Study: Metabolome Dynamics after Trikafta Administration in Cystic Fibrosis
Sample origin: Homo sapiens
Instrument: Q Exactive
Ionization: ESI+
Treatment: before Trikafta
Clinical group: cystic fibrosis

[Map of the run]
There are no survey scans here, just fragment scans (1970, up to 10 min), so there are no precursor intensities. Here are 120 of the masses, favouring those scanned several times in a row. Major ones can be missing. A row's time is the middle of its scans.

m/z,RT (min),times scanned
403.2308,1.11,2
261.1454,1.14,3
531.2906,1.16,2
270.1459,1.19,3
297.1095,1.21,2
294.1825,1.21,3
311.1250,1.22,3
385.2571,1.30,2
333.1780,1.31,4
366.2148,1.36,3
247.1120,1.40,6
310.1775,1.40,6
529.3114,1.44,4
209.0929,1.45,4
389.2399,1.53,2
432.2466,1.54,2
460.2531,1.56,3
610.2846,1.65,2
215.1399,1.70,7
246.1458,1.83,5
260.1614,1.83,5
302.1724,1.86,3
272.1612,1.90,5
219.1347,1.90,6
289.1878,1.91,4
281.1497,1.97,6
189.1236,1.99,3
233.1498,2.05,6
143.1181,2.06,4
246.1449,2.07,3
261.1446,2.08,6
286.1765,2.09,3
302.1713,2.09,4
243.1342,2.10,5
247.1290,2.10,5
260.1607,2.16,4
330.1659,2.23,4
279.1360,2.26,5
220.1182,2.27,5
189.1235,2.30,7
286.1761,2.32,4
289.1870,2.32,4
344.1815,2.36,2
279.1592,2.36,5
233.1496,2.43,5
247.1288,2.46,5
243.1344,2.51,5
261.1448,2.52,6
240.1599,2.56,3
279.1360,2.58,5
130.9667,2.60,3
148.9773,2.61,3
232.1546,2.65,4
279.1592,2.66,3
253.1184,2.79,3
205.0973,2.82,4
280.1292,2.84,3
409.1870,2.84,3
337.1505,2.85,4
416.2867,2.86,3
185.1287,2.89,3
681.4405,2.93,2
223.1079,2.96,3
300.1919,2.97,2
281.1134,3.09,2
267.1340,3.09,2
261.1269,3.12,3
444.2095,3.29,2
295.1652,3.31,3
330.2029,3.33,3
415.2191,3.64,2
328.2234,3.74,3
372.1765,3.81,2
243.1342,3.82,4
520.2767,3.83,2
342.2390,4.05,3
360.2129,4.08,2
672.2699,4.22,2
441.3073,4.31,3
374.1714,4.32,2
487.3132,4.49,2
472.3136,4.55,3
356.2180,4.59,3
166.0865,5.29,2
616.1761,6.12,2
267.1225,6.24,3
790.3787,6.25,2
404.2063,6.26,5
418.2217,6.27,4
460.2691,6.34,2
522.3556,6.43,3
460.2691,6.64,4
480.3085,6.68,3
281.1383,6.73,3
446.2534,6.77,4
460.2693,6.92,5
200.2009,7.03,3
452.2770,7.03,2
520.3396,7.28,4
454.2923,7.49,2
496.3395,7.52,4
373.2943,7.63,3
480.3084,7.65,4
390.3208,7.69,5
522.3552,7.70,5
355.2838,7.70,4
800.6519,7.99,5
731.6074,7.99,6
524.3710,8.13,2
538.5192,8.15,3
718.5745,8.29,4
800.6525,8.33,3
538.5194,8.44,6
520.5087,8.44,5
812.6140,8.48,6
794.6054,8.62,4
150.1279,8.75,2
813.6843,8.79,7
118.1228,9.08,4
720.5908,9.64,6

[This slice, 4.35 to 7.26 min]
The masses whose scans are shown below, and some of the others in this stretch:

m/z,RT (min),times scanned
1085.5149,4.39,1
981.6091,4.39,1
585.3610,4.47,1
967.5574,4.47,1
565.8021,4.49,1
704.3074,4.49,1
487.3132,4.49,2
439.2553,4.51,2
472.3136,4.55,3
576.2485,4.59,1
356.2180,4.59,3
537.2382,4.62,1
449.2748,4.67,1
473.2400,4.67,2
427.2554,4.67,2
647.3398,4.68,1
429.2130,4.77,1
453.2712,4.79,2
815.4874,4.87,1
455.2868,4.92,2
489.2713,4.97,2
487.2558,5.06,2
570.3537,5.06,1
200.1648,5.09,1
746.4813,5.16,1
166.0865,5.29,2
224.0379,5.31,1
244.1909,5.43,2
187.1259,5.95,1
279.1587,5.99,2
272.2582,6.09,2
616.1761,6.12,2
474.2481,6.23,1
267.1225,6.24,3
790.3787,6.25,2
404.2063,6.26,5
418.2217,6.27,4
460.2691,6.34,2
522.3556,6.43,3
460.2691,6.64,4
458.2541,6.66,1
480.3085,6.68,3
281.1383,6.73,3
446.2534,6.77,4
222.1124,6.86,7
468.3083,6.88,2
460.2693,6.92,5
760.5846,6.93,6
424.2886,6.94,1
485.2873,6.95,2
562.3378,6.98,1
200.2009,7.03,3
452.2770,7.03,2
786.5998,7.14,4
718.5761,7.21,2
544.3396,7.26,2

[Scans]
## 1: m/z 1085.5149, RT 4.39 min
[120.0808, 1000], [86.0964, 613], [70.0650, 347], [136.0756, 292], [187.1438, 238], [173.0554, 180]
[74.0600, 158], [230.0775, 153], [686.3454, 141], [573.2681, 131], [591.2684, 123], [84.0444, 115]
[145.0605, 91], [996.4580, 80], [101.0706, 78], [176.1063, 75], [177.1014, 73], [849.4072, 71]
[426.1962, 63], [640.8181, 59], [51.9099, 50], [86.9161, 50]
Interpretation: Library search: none. No confident formula. Low-mass fragments fit 173.0554 C6H9N2O4+, 136.0756 C8H10NO+, 120.0808 C8H10N+, 86.0964 C5H12N+, 70.0650 C4H8N+. Possible markers: 136.0756 (tyrosine immonium), 120.0808 (phenylalanine immonium), 86.0964 (leucine or isoleucine immonium).

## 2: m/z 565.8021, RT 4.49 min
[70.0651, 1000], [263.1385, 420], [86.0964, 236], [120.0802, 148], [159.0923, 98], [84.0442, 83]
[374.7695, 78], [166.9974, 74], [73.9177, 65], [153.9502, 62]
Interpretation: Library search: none. No confident formula. Low-mass fragments fit 120.0802 C8H10N+, 86.0964 C5H12N+, 84.0442 C4H6NO+, 70.0651 C4H8N+. Possible markers: 86.0964 (leucine or isoleucine immonium), 70.0651 (proline immonium).

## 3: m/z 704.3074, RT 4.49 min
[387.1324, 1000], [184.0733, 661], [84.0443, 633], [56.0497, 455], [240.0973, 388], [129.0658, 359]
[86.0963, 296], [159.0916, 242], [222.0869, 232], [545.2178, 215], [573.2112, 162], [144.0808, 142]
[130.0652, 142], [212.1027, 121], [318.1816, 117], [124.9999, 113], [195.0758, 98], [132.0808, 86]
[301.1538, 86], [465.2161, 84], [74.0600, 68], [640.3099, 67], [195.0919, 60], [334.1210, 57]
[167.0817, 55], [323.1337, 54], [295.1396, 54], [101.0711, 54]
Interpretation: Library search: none. No confident formula. Low-mass fragments fit 159.0916 C10H11N2+, 129.0658 C5H9N2O2+, 86.0963 C5H12N+, 84.0443 C4H6NO+, 56.0497 C3H6N+. Possible markers: 159.0916 (tryptophan immonium), 84.0443 (glutamate or glutamine fragment).

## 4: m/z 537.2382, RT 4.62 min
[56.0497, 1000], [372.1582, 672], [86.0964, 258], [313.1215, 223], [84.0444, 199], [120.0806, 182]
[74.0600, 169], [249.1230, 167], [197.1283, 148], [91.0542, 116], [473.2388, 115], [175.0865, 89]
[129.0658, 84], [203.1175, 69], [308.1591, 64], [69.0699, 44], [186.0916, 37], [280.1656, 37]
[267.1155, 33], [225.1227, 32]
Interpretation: Ion C25H37N4O7S+, likely [M+H]+ of C25H36N4O7S; structure open. Likely class: Polypeptides.
Structure candidates for C25H36N4O7S [M+H]+, most likely first: CCC(C)C(NC(=O)C1CCC(=O)N1)C(=O)NC(CCS(C)=O)C(=O)NC(Cc1ccccc1)C(=O)O (in silico) 0.15; CC(C)CC(NC(=O)C1CCC(=O)N1)C(=O)NC(CCS(C)=O)C(=O)NC(Cc1ccccc1)C(=O)O (in silico) 0.07; other 0.78

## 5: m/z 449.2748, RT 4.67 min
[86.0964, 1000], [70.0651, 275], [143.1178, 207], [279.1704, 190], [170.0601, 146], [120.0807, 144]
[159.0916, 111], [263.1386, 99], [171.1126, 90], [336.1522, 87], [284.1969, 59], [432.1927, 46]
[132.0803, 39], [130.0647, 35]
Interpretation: Ion C23H37N4O5+, likely [M+H]+ of C23H36N4O5; structure open.

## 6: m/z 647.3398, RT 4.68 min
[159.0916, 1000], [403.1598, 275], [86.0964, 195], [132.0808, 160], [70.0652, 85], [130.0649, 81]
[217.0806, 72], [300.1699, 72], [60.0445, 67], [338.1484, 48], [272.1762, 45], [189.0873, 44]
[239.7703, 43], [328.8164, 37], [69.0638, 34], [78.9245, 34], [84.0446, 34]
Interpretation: Ion formula probably C31H47N6O9+.

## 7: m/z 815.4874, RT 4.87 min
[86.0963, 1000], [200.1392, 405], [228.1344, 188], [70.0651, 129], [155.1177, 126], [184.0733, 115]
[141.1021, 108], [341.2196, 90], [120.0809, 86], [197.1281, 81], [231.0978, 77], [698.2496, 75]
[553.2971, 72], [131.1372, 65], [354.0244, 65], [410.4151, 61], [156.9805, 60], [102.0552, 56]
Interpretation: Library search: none. No confident formula. Low-mass fragments fit 120.0809 C8H10N+, 102.0552 C4H8NO2+, 86.0963 C5H12N+, 70.0651 C4H8N+.

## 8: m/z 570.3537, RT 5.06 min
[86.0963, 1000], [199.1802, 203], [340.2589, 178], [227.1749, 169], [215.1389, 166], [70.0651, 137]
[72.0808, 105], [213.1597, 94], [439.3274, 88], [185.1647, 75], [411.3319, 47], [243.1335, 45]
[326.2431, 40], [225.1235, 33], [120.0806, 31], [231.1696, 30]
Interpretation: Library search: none. Ranked ion formulas (unconfirmed): C32H48N3O6+, score 0.10. Low-mass fragments fit 86.0963 C5H12N+, 72.0808 C4H10N+, 70.0651 C4H8N+. Possible markers: 86.0963 (leucine or isoleucine immonium).

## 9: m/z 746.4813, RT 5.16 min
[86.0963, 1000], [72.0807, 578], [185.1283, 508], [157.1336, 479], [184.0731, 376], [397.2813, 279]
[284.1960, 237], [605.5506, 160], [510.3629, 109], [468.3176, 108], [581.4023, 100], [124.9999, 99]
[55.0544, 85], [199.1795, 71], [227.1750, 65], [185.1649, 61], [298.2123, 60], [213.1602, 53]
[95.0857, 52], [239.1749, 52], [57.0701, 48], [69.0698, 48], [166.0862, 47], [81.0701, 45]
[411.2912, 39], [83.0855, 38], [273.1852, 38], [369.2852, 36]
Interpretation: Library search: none. No confident formula. Low-mass fragments fit 157.1336 C8H17N2O+, 95.0857 C7H11+, 86.0963 C5H12N+, 72.0807 C4H10N+, 55.0544 C4H7+.

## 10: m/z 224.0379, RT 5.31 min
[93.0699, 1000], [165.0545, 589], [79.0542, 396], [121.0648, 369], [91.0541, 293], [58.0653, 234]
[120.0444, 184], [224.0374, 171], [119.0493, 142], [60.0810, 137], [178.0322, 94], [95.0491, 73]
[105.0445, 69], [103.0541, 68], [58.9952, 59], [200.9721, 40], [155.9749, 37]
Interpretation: Tentatively Dihydroaeruginoic acid, O=C(O)C1CSC(c2ccccc2O)=N1 (C10H9NO3S, [M+H]+). This scan alone may not settle the call.
Structure candidates for C10H9NO3S [M+H]+, most likely first: Dihydroaeruginoic acid, O=C(O)C1CSC(c2ccccc2O)=N1 0.50; O=C(O)C1CN=C(c2ccc(O)cc2)S1 0.05; other 0.45

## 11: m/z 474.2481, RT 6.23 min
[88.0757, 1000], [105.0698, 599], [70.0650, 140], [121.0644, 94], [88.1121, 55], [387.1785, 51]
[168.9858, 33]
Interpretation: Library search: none. Ranked ion formulas (unconfirmed): C26H36NO7+, score 0.83. Low-mass fragments fit 105.0698 C8H9+, 88.1121 C5H14N+, 88.0757 C4H10NO+, 70.0650 C4H8N+.

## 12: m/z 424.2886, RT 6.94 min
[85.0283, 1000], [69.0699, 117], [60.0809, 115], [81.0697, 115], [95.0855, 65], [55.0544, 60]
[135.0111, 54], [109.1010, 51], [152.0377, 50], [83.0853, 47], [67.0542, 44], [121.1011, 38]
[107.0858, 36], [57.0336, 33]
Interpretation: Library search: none. Ranked ion formulas (unconfirmed): C24H42NO3S+, score 0.85. If right, neutral C24H41NO3S, [M+H]+. Low-mass fragments fit 95.0855 C7H11+, 85.0283 C4H5O2+, 81.0697 C6H9+, 69.0699 C5H9+, 60.0809 C3H10N+. Possible markers: 85.0283 (the acylcarnitine marker).

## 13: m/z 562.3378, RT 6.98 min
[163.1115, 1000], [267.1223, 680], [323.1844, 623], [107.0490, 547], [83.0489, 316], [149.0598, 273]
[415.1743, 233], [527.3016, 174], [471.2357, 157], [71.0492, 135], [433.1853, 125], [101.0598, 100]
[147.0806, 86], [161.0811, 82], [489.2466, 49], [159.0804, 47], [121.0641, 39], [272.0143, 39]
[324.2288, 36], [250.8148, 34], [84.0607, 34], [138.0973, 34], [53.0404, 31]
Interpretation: [M+NH4]+ of C31H44O8, probably CC(C)(C)c1cc(CCC(=O)OCC(CO)(CO)COC(=O)CCc2ccc(O)c(C(C)(C)C)c2)ccc1O.
Structure candidates for C31H44O8 [M+NH4]+, most likely first: CC(C)(C)c1cc(CCC(=O)OCC(CO)(CO)COC(=O)CCc2ccc(O)c(C(C)(C)C)c2)ccc1O 0.71; other 0.29

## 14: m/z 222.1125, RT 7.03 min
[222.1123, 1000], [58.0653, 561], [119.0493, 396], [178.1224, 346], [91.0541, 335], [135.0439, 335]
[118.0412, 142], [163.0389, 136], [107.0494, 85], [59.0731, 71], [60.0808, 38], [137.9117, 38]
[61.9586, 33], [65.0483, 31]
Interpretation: Composition C12H16NO3+; not identified further.

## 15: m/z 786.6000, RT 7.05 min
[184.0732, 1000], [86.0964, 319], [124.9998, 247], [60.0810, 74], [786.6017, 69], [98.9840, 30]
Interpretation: phosphatidylcholine; PC 36:2; C44H84NO8P; [M+H]+.

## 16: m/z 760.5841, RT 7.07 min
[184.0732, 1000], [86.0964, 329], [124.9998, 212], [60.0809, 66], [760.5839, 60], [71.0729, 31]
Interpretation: phosphatidylcholine; PC 34:1; C42H82NO8P; [M+H]+. Sum composition; the individual chains are not resolved.

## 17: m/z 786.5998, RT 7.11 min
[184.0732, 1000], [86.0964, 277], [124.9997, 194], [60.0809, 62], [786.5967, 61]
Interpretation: [M+H]+ of PC 36:2, C44H84NO8P (rule-based lipid annotation). Sum composition; the individual chains are not resolved.

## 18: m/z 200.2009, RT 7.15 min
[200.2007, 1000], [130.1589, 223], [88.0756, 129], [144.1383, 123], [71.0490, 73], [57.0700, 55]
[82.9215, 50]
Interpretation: Ion C12H26NO+, likely [M+H]+ of C12H25NO; structure open.
Structure candidates for C12H25NO [M+H]+, most likely first: N,N-dibutylbutanamide, CCCCN(CCCC)C(=O)CCC 0.47; other 0.53

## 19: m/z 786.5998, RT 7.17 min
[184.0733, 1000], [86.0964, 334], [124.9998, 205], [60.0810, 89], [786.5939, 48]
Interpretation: Lipid: PC 36:2 (C44H84NO8P, [M+H]+).

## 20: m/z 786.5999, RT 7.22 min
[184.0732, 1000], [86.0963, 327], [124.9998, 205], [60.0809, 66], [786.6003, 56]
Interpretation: [M+H]+ of PC 36:2, C44H84NO8P (rule-based lipid annotation).

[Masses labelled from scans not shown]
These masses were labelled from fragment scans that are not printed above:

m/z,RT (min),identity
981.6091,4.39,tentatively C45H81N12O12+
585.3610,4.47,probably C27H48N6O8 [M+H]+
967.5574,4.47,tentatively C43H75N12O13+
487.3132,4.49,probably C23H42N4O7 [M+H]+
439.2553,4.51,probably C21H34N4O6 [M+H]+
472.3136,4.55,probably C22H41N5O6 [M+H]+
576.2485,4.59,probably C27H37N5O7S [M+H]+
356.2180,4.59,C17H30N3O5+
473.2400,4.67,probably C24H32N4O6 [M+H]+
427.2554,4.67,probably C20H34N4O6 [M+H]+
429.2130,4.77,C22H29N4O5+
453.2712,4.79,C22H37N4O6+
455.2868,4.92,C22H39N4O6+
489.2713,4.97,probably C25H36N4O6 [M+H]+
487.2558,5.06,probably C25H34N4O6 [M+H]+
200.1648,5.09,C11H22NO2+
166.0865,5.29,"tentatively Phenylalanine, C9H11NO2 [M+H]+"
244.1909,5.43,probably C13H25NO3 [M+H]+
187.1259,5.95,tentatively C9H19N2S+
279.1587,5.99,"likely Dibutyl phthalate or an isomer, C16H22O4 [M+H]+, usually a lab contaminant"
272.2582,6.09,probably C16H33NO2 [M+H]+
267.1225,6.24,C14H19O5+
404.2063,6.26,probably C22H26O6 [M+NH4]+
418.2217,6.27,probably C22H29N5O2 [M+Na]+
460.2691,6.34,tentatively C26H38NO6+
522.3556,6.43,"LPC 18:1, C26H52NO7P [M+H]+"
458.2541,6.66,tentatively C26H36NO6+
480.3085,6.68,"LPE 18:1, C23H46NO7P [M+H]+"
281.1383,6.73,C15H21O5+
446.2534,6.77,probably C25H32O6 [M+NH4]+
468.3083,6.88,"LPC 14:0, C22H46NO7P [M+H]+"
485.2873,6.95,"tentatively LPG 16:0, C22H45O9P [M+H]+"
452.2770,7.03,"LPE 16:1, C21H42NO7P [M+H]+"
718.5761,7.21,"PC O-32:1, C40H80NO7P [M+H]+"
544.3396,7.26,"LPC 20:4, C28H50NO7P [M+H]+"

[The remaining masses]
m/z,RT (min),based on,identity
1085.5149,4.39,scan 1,unlabelled
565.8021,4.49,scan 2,unlabelled
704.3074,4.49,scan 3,unlabelled
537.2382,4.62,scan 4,probably C25H36N4O7S [M+H]+
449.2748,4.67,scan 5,probably C23H36N4O5 [M+H]+
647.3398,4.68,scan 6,tentatively C31H47N6O9+
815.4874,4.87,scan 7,unlabelled
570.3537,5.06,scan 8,unlabelled
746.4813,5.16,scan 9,unlabelled
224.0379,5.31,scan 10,"tentatively Dihydroaeruginoic acid, C10H9NO3S [M+H]+"
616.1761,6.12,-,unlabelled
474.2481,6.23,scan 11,unlabelled
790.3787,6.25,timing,probably [2M+NH4]+ of the molecule that gives 404.2063 (C22H26O6)
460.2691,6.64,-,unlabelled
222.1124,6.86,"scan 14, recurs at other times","C12H16NO3+ (perhaps background, or a peak's tail)"
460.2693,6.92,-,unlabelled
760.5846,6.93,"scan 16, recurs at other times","PC 34:1, C42H82NO8P [M+H]+ (perhaps background, or a peak's tail)"
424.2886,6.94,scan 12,unlabelled
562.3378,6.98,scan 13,"likely CC(C)(C)c1cc(CCC(=O)OCC(CO)(CO)COC(=O)CCc2ccc(O)c(C(C)(C)C)c2)ccc1O, C31H44O8 [M+NH4]+, usually a lab contaminant"
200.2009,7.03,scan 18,probably C12H25NO [M+H]+
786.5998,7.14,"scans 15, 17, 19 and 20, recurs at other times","PC 36:2, C44H84NO8P [M+H]+ (perhaps background, or a peak's tail)"

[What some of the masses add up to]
- At 6.26 min, 2 masses probably come from one molecule, C22H26O6: 404.2063 [M+NH4]+ and 790.3787 [2M+NH4]+.